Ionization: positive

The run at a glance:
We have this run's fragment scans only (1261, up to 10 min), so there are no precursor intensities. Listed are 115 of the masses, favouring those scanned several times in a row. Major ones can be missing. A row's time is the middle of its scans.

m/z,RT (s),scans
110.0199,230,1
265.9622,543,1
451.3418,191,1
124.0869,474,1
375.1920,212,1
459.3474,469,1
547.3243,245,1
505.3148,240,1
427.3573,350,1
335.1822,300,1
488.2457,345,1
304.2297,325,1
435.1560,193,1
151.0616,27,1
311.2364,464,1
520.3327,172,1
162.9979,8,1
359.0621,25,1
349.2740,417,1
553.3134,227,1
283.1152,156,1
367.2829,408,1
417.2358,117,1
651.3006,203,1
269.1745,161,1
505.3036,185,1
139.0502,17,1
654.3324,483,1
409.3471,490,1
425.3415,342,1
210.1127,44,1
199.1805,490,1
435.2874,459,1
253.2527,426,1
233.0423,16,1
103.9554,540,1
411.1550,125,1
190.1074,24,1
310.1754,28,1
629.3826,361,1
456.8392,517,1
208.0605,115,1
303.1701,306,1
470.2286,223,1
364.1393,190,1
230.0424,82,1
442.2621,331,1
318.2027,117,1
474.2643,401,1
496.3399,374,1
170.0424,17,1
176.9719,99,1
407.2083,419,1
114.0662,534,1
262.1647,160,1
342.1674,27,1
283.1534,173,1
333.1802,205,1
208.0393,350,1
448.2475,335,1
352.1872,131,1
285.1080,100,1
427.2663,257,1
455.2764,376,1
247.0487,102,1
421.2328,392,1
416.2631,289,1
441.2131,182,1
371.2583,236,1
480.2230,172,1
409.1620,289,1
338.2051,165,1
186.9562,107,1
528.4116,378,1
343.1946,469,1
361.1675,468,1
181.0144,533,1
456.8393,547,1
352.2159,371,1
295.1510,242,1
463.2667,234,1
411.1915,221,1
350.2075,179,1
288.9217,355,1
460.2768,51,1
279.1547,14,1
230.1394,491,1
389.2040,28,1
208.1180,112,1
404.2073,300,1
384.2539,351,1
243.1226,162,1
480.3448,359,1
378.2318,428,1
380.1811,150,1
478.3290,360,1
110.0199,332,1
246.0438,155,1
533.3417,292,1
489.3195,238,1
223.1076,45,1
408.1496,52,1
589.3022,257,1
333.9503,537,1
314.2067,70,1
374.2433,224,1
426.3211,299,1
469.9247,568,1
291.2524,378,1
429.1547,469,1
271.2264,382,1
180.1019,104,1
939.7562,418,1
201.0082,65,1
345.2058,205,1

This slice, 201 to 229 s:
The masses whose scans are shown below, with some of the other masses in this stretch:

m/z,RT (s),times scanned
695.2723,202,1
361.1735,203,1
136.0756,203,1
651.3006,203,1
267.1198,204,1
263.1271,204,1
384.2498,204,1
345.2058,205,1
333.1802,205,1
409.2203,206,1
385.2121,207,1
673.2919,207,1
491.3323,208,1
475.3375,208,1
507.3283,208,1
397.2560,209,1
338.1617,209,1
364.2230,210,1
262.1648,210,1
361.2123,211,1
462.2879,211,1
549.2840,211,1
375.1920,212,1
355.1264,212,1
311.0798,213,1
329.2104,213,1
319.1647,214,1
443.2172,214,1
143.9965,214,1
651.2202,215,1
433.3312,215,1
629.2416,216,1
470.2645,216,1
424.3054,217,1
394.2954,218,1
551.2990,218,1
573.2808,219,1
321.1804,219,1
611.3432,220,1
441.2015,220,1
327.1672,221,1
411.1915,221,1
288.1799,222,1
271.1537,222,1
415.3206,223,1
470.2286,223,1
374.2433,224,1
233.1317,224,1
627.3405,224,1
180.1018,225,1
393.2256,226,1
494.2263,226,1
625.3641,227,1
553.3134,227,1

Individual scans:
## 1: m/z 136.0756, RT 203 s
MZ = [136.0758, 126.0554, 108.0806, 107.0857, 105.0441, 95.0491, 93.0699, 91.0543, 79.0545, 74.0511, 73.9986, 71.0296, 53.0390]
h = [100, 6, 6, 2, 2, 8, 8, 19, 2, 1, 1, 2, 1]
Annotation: Composition C8H10NO+; not identified further. Confidence 1.00.
Assigned peaks: m/z 136.0758 precursor | m/z 108.0806 C7H10N+ (loss of CO) | m/z 95.0491 C6H7O+ (loss of C2H3N) | m/z 93.0699 C7H9+ (loss of HNCO) | m/z 91.0543 C7H7+ (loss of CH3NO) | m/z 79.0545 C6H7+ (loss of C2H3NO) | m/z 53.0390 C4H5+ (loss of C4H5NO)

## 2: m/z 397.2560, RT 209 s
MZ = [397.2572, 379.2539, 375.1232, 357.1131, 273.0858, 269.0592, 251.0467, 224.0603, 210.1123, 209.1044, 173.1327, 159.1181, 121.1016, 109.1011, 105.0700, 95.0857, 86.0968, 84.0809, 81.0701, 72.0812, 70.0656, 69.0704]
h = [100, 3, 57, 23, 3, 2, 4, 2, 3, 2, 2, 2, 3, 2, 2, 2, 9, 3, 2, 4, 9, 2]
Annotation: Low-mass fragments fit 121.1016 C9H13+, 86.0968 C5H12N+, 84.0809 C5H10N+, 72.0812 C4H10N+, 70.0656 C4H8N+. Possible markers: 86.0968 (leucine or isoleucine immonium), 70.0656 (proline immonium).

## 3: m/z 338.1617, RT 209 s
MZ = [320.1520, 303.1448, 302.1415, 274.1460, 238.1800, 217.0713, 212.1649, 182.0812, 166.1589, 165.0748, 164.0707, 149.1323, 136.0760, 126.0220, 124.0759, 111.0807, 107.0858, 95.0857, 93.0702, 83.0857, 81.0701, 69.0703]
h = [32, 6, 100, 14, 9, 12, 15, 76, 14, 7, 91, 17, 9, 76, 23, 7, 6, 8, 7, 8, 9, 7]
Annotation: Precursor loses H2O to 320.1520, 2 H2O to 302.1415, CH2O2 + H2O to 274.1460. Candidate ion formulas, none certain: C14H28NO6S+, score 0.76. The first would be C14H27NO6S as [M+H]+. Assuming C14H28NO6S+: assigned product ions: 320.1520 C14H26NO5S+, 302.1415 C14H24NO4S+, 274.1460 C13H24NO3S+, 238.1800 C14H24NO2+, 217.0713 C9H13O6+, 212.1649 C12H22NO2+, 182.0812 C9H12NO3+, 166.1589 C11H20N+, 164.0707 C9H10NO2+, 149.1323 C11H17+, 136.0760 C8H10NO+, 126.0220 C2H8NO3S+, 124.0759 C7H10NO+, 111.0807 C7H11O+, 107.0858 C8H11+, 95.0857 C7H11+, 93.0702 C7H9+, 83.0857 C6H11+, 81.0701 C6H9+, 69.0703 C5H9+.

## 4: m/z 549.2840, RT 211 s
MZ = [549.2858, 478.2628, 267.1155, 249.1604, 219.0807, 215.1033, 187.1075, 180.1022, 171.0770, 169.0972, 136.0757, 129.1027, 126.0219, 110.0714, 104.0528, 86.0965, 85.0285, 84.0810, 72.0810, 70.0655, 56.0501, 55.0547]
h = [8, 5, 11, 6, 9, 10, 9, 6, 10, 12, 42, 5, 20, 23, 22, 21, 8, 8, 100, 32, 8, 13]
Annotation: Low-mass fragments fit 169.0972 C8H13N2O2+, 136.0757 C8H10NO+, 129.1027 C6H13N2O+, 110.0714 C5H8N3+, 86.0965 C5H12N+, 85.0285 C4H5O2+, 84.0810 C5H10N+, 72.0810 C4H10N+, 70.0655 C4H8N+, 56.0501 C3H6N+, 55.0547 C4H7+. Possible markers: 136.0757 (tyrosine immonium), 110.0714 (histidine immonium), 86.0965 (leucine or isoleucine immonium).

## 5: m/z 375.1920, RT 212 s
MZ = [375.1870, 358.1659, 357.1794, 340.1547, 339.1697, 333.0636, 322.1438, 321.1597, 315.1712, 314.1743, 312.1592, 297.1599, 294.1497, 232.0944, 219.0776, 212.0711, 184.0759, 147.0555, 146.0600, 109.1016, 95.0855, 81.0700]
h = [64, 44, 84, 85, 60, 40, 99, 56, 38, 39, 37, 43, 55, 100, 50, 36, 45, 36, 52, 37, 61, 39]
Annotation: Precursor loses NH3 to 358.1659, H2O + NH3 to 340.1547, 3 H2O to 321.1597, C2H4O2 to 315.1712. Low-mass fragments fit 109.1016 C8H13+, 95.0855 C7H11+, 81.0700 C6H9+.

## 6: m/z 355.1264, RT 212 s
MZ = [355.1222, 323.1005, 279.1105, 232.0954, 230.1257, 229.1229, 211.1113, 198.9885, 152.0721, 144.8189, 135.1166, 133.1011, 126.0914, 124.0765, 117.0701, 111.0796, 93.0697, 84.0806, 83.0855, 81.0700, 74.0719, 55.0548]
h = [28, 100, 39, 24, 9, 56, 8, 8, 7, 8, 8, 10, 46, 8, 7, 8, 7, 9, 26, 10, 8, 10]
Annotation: Ion formula probably C17H20N2NaO5+. A better scan would help confirm this. Confidence 0.75.
Assigned peaks: m/z 323.1005 C16H16N2NaO4+ (loss of CH4O) | m/z 279.1105 C15H16N2NaO2+ (loss of C2H4O3) | m/z 232.0954 C11H15NNaO3+ (loss of C6H5NO2) | m/z 229.1229 C15H17O2+ (loss of C2H3N2NaO3) | m/z 211.1113 C15H15O+ (loss of C2H5N2NaO4) | m/z 135.1166 C10H15+ | m/z 133.1011 C10H13+ | m/z 126.0914 C7H12NO+ | m/z 124.0765 C7H10NO+ | m/z 117.0701 C9H9+ | m/z 111.0796 C7H11O+ | m/z 93.0697 C7H9+ | m/z 84.0806 C5H10N+ | m/z 83.0855 C6H11+ | m/z 81.0700 C6H9+ | m/z 55.0548 C4H7+

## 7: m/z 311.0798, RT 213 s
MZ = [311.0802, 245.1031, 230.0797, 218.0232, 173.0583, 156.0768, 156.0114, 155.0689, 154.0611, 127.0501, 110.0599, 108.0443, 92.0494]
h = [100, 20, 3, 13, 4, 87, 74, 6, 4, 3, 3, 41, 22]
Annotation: Neutral formula C12H14N4O4S ([M+H]+); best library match Sulfadimethoxine, SMILES COc1cc(NS(=O)(=O)c2ccc(N)cc2)nc(OC)n1. Alternative with the same formula: Sulfadoxine (COc1ncnc(NS(=O)(=O)c2ccc(N)cc2)c1OC). Belongs to Benzenoids > Benzene and substituted derivatives.
Assigned peaks: m/z 311.0802 precursor | m/z 245.1031 C12H13N4O2+ (loss of H2O2S) | m/z 218.0232 C6H8N3O4S+ (loss of C6H7N) | m/z 156.0768 C6H10N3O2+ (loss of C6H5NO2S) | m/z 156.0114 C6H6NO2S+ (loss of C6H9N3O2) | m/z 154.0611 C6H8N3O2+ (loss of C6H7NO2S) | m/z 127.0501 C5H7N2O2+ (loss of C7H8N2O2S) | m/z 110.0599 C6H8NO+ | m/z 108.0443 C6H6NO+ | m/z 92.0494 C6H6N+

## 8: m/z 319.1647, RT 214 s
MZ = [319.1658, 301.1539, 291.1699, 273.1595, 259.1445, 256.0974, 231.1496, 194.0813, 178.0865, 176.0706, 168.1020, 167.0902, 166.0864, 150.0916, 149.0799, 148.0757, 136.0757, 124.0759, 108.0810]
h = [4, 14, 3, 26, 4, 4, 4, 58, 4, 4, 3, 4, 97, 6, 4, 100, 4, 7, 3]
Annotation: Composition C17H23N2O4+; not identified further. Confidence 1.00.
Assigned peaks: m/z 319.1658 precursor | m/z 301.1539 C17H21N2O3+ (loss of H2O) | m/z 273.1595 C16H21N2O2+ (loss of CH2O2) | m/z 231.1496 C14H19N2O+ (loss of C3H4O3) | m/z 194.0813 C10H12NO3+ (loss of C7H11NO) | m/z 176.0706 C10H10NO2+ (loss of C7H13NO2) | m/z 166.0864 C9H12NO2+ (loss of C8H11NO2) | m/z 150.0916 C9H12NO+ (loss of C8H11NO3) | m/z 148.0757 C9H10NO+ (loss of C8H13NO3) | m/z 136.0757 C8H10NO+ (loss of C9H13NO3) | m/z 124.0759 C7H10NO+ (loss of C10H13NO3)

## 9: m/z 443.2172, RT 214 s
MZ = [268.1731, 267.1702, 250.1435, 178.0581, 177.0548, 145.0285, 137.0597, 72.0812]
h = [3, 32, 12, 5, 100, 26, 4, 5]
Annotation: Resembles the [M+H]+ spectrum of Diferuloyl putrescine (COc1cc(C=CC(=O)NCCCCNC(=O)C=Cc2ccc(O)c(OC)c2)ccc1O, m/z 441.2020); the precursor differs by +H2. 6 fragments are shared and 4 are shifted. That gives C24H30N2O6 ([M+H]+). Reads as two more hydrogens (a reduced form). The formula is firmer than the structure.
Assigned peaks: m/z 267.1702 C14H23N2O3+ (loss of C10H8O3) | m/z 250.1435 C14H20NO3+ (loss of C10H11NO3) | m/z 177.0548 C10H9O3+ | m/z 145.0285 C9H5O2+

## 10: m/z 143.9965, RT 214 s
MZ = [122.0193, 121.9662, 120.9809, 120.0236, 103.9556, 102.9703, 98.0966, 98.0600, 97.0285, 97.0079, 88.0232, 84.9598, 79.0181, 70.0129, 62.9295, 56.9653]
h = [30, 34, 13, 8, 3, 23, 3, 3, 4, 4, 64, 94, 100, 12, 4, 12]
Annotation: Likely inorganic or metal-containing ion. A better scan would help confirm this. Confidence 0.77.

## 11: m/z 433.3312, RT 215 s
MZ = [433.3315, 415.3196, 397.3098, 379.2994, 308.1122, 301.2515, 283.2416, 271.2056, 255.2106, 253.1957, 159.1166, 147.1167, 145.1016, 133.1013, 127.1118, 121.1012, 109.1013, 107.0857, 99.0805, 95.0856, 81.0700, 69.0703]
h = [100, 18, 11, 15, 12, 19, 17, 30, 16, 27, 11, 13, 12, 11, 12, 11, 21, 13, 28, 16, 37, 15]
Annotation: The ion is best explained as C27H45O4+.
Assigned peaks: m/z 433.3315 precursor | m/z 415.3196 C27H43O3+ (loss of H2O) | m/z 397.3098 C27H41O2+ (loss of 2 H2O) | m/z 379.2994 C27H39O+ (loss of 3 H2O) | m/z 301.2515 C21H33O+ (loss of C6H12O3) | m/z 283.2416 C21H31+ (loss of C6H14O4) | m/z 271.2056 C19H27O+ (loss of C8H18O3) | m/z 255.2106 C19H27+ (loss of C8H18O4) | m/z 159.1166 C12H15+ | m/z 147.1167 C11H15+ | m/z 145.1016 C11H13+ | m/z 133.1013 C10H13+ | m/z 127.1118 C8H15O+ | m/z 121.1012 C9H13+ | m/z 109.1013 C8H13+ | m/z 107.0857 C8H11+ | m/z 99.0805 C6H11O+ | m/z 95.0856 C7H11+ | m/z 81.0700 C6H9+ | m/z 69.0703 C5H9+

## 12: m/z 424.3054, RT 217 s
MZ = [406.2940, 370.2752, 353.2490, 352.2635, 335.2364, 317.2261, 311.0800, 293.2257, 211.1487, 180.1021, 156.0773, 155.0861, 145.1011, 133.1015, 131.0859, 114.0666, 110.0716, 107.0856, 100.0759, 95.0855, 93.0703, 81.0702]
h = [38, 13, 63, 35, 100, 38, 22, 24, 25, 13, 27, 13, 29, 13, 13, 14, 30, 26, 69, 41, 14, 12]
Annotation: Composition C24H42NO5+; not identified further. Confidence 0.99. Class: Steroids and steroid derivatives.
Assigned peaks: m/z 406.2940 C24H40NO4+ (loss of H2O) | m/z 370.2752 C24H36NO2+ (loss of 3 H2O) | m/z 353.2490 C24H33O2+ | m/z 352.2635 C24H34NO+ | m/z 335.2364 C24H31O+ | m/z 293.2257 C22H29+ | m/z 211.1487 C16H19+ | m/z 180.1021 C10H14NO2+ | m/z 155.0861 C12H11+ | m/z 145.1011 C11H13+ | m/z 133.1015 C10H13+ | m/z 131.0859 C10H11+ | m/z 107.0856 C8H11+ | m/z 100.0759 C5H10NO+ | m/z 95.0855 C7H11+ | m/z 93.0703 C7H9+ | m/z 81.0702 C6H9+
Structure candidates, most likely first: 7-Ketodeoxycholic acid, CC(CCC(=O)O)C1CCC2C3C(=O)CC4CC(O)CCC4(C)C3CC(O)C12C as [M+NH4]+: 0.07 | CC(CCC(N)=O)C1CCC2C3C(O)C(O)C4CC(O)CCC4(C)C3CC(O)C12C as [M+H]+ (in silico): 0.06 | CC(CCC(=O)O)C1CCC2C3C(CC(O)C12C)C1(C)CCC(O)CC1CC3(N)O as [M+H]+: 0.04 | not listed: 0.83

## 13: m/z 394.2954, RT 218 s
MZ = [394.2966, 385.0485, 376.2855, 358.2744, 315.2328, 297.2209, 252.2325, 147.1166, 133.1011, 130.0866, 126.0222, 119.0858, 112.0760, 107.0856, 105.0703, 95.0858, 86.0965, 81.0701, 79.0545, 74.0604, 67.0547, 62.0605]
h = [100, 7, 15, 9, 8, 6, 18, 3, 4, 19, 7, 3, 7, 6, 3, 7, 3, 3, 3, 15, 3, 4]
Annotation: Composition C23H40NO4+; not identified further. Confidence 0.94.
Assigned peaks: m/z 394.2966 precursor | m/z 376.2855 C23H38NO3+ (loss of H2O) | m/z 358.2744 C23H36NO2+ (loss of 2 H2O) | m/z 315.2328 C21H31O2+ | m/z 297.2209 C21H29O+ | m/z 252.2325 C16H30NO+ (loss of C7H10O3) | m/z 147.1166 C11H15+ | m/z 133.1011 C10H13+ | m/z 130.0866 C6H12NO2+ | m/z 119.0858 C9H11+ | m/z 112.0760 C6H10NO+ | m/z 107.0856 C8H11+ | m/z 105.0703 C8H9+ | m/z 95.0858 C7H11+ | m/z 86.0965 C5H12N+ | m/z 81.0701 C6H9+ | m/z 79.0545 C6H7+ | m/z 74.0604 C3H8NO+ | m/z 67.0547 C5H7+ | m/z 62.0605 C2H8NO+

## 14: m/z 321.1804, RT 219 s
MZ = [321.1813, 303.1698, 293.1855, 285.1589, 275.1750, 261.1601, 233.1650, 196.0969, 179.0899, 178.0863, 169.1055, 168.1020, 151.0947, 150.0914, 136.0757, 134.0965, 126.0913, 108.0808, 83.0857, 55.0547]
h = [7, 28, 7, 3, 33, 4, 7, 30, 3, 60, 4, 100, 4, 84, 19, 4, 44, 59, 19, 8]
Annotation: Ion C17H25N2O4+, likely [M+H]+ of C17H24N2O4; structure open. Confidence 0.92.
Assigned peaks: m/z 321.1813 precursor | m/z 303.1698 C17H23N2O3+ (loss of H2O) | m/z 293.1855 C16H25N2O3+ (loss of CO) | m/z 275.1750 C16H23N2O2+ (loss of CH2O2) | m/z 261.1601 C15H21N2O2+ (loss of C2H4O2) | m/z 233.1650 C14H21N2O+ (loss of C3H4O3) | m/z 196.0969 C10H14NO3+ (loss of C7H11NO) | m/z 178.0863 C10H12NO2+ (loss of C7H13NO2) | m/z 168.1020 C9H14NO2+ (loss of C8H11NO2) | m/z 150.0914 C9H12NO+ (loss of C8H13NO3) | m/z 136.0757 C8H10NO+ (loss of C9H15NO3) | m/z 134.0965 C9H12N+ (loss of C8H13NO4) | m/z 126.0913 C7H12NO+ (loss of C10H13NO3) | m/z 108.0808 C7H10N+ | m/z 83.0857 C6H11+ | m/z 55.0547 C4H7+

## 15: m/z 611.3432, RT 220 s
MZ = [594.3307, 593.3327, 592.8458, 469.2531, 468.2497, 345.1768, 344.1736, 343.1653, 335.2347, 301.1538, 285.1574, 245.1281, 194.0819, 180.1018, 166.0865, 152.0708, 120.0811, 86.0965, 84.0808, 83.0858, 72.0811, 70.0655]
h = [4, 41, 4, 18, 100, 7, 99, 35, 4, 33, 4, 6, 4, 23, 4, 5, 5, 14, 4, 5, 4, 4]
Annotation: Ion C33H47N4O7+, likely [M+H]+ of C33H46N4O7; structure open. Confidence 0.95.
Assigned peaks: m/z 593.3327 C33H45N4O6+ (loss of H2O) | m/z 468.2497 C26H34N3O5+ (loss of C7H13NO2) | m/z 344.1736 C19H24N2O4+• | m/z 343.1653 C19H23N2O4+ | m/z 301.1538 C17H21N2O3+ | m/z 245.1281 C14H17N2O2+ | m/z 194.0819 C10H12NO3+ | m/z 180.1018 C10H14NO2+ | m/z 166.0865 C9H12NO2+ | m/z 152.0708 C8H10NO2+ | m/z 120.0811 C8H10N+ | m/z 86.0965 C5H12N+ | m/z 84.0808 C5H10N+ | m/z 83.0858 C6H11+ | m/z 72.0811 C4H10N+ | m/z 70.0655 C4H8N+

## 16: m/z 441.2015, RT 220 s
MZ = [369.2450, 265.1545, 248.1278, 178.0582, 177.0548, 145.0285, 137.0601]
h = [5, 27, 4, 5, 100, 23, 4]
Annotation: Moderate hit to Diferuloyl putrescine, COc1cc(C=CC(=O)NCCCCNC(=O)C=Cc2ccc(O)c(OC)c2)ccc1O; C24H28N2O6 as [M+H]+. The formula is firmer than the structure.
Assigned peaks: m/z 265.1545 C14H21N2O3+ (loss of C10H8O3) | m/z 248.1278 C14H18NO3+ (loss of C10H11NO3) | m/z 177.0548 C10H9O3+ | m/z 145.0285 C9H5O2+

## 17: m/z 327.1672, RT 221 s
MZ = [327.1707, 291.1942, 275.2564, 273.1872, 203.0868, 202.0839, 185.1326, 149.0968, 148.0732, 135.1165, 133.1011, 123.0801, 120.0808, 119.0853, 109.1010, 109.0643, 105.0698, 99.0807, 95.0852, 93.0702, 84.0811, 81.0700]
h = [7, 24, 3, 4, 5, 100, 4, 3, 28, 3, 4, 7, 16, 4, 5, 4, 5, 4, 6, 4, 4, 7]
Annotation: Low-mass fragments fit 120.0808 C8H10N+, 109.1010 C8H13+, 95.0852 C7H11+, 81.0700 C6H9+. Possible markers: 120.0808 (phenylalanine immonium).

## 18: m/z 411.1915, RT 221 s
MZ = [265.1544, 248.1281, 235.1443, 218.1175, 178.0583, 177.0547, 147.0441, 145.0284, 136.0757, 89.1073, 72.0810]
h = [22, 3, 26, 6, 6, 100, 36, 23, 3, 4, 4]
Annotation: Likely COc1cc(C=CC(=O)NCCCCNC(=O)C=Cc2ccc(O)cc2)ccc1O (C23H26N2O5, [M+H]+). Confidence 0.72. Class: Cinnamic acids and derivatives.
Assigned peaks: m/z 265.1544 C14H21N2O3+ (loss of C9H6O2) | m/z 235.1443 C13H19N2O2+ (loss of C10H8O3) | m/z 218.1175 C13H16NO2+ (loss of C10H11NO3) | m/z 177.0547 C10H9O3+ feruloyl acylium | m/z 147.0441 C9H7O2+ coumaroyl acylium | m/z 145.0284 C9H5O2+ | m/z 89.1073 C4H13N2+
Structure candidates for C23H26N2O5 [M+H]+, most likely first: COc1cc(C=CC(=O)NCCCCNC(=O)C=Cc2ccc(O)cc2)ccc1O: 0.72 | Coumaroyl feruloylputrescine, COc1cc(C=CC(=O)N(CCCCN)C(=O)C=Cc2ccc(O)cc2)ccc1O: 0.04 | not listed: 0.24

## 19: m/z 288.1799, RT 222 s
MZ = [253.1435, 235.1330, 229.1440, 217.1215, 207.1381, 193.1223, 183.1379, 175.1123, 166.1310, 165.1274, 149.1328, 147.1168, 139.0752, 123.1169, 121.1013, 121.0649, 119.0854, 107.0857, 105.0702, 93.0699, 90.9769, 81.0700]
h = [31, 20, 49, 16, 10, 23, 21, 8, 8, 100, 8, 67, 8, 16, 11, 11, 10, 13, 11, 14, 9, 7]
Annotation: Ion C14H26NO5+, likely [M+NH4]+ of C14H22O5; structure open. Confidence 0.99.
Assigned peaks: m/z 253.1435 C14H21O4+ (loss of H2O + NH3) | m/z 235.1330 C14H19O3+ (loss of 2 H2O + NH3) | m/z 229.1440 C12H21O4+ (loss of C2H5NO) | m/z 217.1215 C14H17O2+ | m/z 207.1381 C13H19O2+ | m/z 193.1223 C12H17O2+ | m/z 183.1379 C11H19O2+ (loss of C3H7NO3) | m/z 175.1123 C12H15O+ | m/z 165.1274 C11H17O+ (loss of C3H9NO4) | m/z 149.1328 C11H17+ (loss of C3H9NO5) | m/z 147.1168 C11H15+ | m/z 139.0752 C8H11O2+ (loss of C6H15NO3) | m/z 123.1169 C9H15+ (loss of C5H11NO5) | m/z 121.1013 C9H13+ (loss of C5H13NO5) | m/z 121.0649 C8H9O+ | m/z 119.0854 C9H11+ | m/z 107.0857 C8H11+ (loss of C6H15NO5) | m/z 105.0702 C8H9+ | m/z 93.0699 C7H9+ (loss of C7H17NO5) | m/z 81.0700 C6H9+

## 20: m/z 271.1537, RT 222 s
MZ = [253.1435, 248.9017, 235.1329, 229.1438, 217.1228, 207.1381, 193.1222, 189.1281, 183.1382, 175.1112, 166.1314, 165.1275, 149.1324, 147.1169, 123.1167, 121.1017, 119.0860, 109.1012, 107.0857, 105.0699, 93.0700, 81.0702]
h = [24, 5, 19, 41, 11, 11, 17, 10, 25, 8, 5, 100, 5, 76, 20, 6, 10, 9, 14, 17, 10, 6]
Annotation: Elutes with scan 19, and the two masses fit one molecule, C14H22O5, as [M+NH4]+ there and [M+H]+ here. So this ion is probably C14H23O5+.
Assigned peaks: m/z 253.1435 C14H21O4+ (loss of H2O) | m/z 235.1329 C14H19O3+ (loss of 2 H2O) | m/z 229.1438 C12H21O4+ (loss of C2H2O) | m/z 217.1228 C14H17O2+ (loss of 3 H2O) | m/z 207.1381 C13H19O2+ (loss of CH2O2 + H2O) | m/z 193.1222 C12H17O2+ (loss of C2H6O3) | m/z 189.1281 C13H17O+ | m/z 183.1382 C11H19O2+ (loss of C3H4O3) | m/z 175.1112 C12H15O+ | m/z 165.1275 C11H17O+ (loss of C3H6O4) | m/z 149.1324 C11H17+ (loss of C3H6O5) | m/z 147.1169 C11H15+ (loss of C3H8O5) | m/z 123.1167 C9H15+ (loss of C5H8O5) | m/z 121.1017 C9H13+ (loss of C5H10O5) | m/z 119.0860 C9H11+ (loss of C5H12O5) | m/z 109.1012 C8H13+ (loss of C6H10O5) | m/z 107.0857 C8H11+ (loss of C6H12O5) | m/z 105.0699 C8H9+ (loss of C6H14O5) | m/z 93.0700 C7H9+ (loss of C7H14O5) | m/z 81.0702 C6H9+ (loss of C8H14O5)

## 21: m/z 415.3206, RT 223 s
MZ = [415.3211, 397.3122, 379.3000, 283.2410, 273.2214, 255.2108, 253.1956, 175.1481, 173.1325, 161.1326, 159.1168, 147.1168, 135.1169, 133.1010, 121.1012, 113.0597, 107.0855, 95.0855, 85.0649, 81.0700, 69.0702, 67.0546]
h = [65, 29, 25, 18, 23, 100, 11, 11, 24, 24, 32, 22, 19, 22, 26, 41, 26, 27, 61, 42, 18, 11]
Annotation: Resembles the [M+H-H2O]+ spectrum of Tigogenin (CC1CCC2(OC1)OC1CC3C4CCC5CC(O)CCC5(C)C4CCC3(C)C1C2C, m/z 399.3258); the precursor differs by +O. (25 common, 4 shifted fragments) That gives C27H43O3+. The scaffold is a hypothesis.
Assigned peaks: m/z 415.3211 precursor | m/z 397.3122 C27H41O2+ (loss of H2O) | m/z 255.2108 C19H27+ (loss of C8H16O3) | m/z 175.1481 C13H19+ | m/z 173.1325 C13H17+ | m/z 161.1326 C12H17+ | m/z 159.1168 C12H15+ | m/z 147.1168 C11H15+ | m/z 135.1169 C10H15+ | m/z 133.1010 C10H13+ | m/z 121.1012 C9H13+ | m/z 113.0597 C6H9O2+ | m/z 107.0855 C8H11+ | m/z 95.0855 C7H11+ | m/z 85.0649 C5H9O+ | m/z 81.0700 C6H9+ | m/z 69.0702 C5H9+ | m/z 67.0546 C5H7+

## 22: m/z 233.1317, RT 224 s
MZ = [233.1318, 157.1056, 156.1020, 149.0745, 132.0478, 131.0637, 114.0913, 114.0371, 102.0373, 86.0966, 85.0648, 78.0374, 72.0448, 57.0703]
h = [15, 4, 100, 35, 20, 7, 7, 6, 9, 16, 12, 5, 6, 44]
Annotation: Composition C10H21N2O2S+; not identified further. Confidence 1.00. Class: Carboxylic acids and derivatives.
Assigned peaks: m/z 233.1318 precursor | m/z 156.1020 C8H14NO2+ (loss of C2H7NS) | m/z 149.0745 C5H13N2OS+ (loss of C5H8O) | m/z 132.0478 C5H10NOS+ (loss of C5H11NO) | m/z 131.0637 C5H11N2S+ (loss of C5H10O2) | m/z 114.0913 C6H12NO+ (loss of C4H9NOS) | m/z 114.0371 C5H8NS+ (loss of C5H13NO2) | m/z 102.0373 C4H8NS+ (loss of C6H13NO2) | m/z 86.0966 C5H12N+ (loss of C5H9NO2S) | m/z 85.0648 C5H9O+ (loss of C5H12N2OS) | m/z 78.0374 C2H8NS+ (loss of C8H13NO2) | m/z 72.0448 C3H6NO+ (loss of C7H15NOS) | m/z 57.0703 C4H9+ (loss of C6H12N2O2S)

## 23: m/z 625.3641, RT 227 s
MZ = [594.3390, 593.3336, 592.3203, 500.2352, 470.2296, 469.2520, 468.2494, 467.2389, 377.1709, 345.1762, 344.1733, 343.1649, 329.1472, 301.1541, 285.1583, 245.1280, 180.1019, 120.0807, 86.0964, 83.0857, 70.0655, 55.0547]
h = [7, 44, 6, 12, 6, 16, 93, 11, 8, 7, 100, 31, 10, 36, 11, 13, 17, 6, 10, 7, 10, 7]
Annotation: Low-mass fragments fit 120.0807 C8H10N+, 86.0964 C5H12N+, 83.0857 C6H11+, 70.0655 C4H8N+, 55.0547 C4H7+.

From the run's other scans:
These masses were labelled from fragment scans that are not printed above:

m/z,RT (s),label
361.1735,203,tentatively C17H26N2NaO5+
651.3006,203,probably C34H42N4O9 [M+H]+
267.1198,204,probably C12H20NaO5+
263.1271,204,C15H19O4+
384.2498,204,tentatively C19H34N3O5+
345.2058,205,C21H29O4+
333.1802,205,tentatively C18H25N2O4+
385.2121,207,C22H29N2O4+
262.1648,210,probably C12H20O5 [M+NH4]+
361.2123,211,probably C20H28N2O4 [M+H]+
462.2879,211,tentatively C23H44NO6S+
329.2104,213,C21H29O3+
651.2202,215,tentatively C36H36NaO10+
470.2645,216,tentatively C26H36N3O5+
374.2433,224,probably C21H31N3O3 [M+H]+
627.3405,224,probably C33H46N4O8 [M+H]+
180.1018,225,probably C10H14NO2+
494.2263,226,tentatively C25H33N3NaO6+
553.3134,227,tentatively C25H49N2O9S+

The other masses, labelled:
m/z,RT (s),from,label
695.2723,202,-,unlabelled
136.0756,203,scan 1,C8H10NO+
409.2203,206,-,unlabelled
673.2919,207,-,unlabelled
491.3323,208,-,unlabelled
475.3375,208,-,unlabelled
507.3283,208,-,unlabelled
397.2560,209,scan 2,unlabelled
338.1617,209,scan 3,unlabelled
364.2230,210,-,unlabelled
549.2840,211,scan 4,unlabelled
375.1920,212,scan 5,unlabelled
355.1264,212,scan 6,tentatively C17H20N2NaO5+
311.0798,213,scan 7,"putatively Sulfadimethoxine or an isomer, C12H14N4O4S [M+H]+, often an added standard"
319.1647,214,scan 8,C17H23N2O4+
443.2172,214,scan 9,probably C24H30N2O6 [M+H]+
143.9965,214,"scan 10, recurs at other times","probably an inorganic or metal-containing ion (perhaps background, or a peak's tail)"
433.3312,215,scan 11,C27H45O4+
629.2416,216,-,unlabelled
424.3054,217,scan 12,C24H42NO5+
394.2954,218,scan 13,C23H40NO4+
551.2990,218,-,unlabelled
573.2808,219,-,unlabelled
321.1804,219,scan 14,probably C17H24N2O4 [M+H]+
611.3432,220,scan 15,probably C33H46N4O7 [M+H]+
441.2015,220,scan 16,"tentatively Diferuloyl putrescine or an isomer, C24H28N2O6 [M+H]+"
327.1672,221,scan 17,unlabelled
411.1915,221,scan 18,"likely COc1cc(C=CC(=O)NCCCCNC(=O)C=Cc2ccc(O)cc2)ccc1O, C23H26N2O5 [M+H]+"
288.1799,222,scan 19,probably C14H22O5 [M+NH4]+
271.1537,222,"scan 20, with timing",probably [M+H]+ of the molecule that gives 288.1799 (C14H22O5)
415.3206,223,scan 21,C27H43O3+
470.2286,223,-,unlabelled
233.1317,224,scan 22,C10H21N2O2S+
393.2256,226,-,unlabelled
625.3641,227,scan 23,unlabelled

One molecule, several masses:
- At 222 s, 2 masses probably come from one molecule, C14H22O5: 288.1799 [M+NH4]+ and 271.1537 [M+H]+.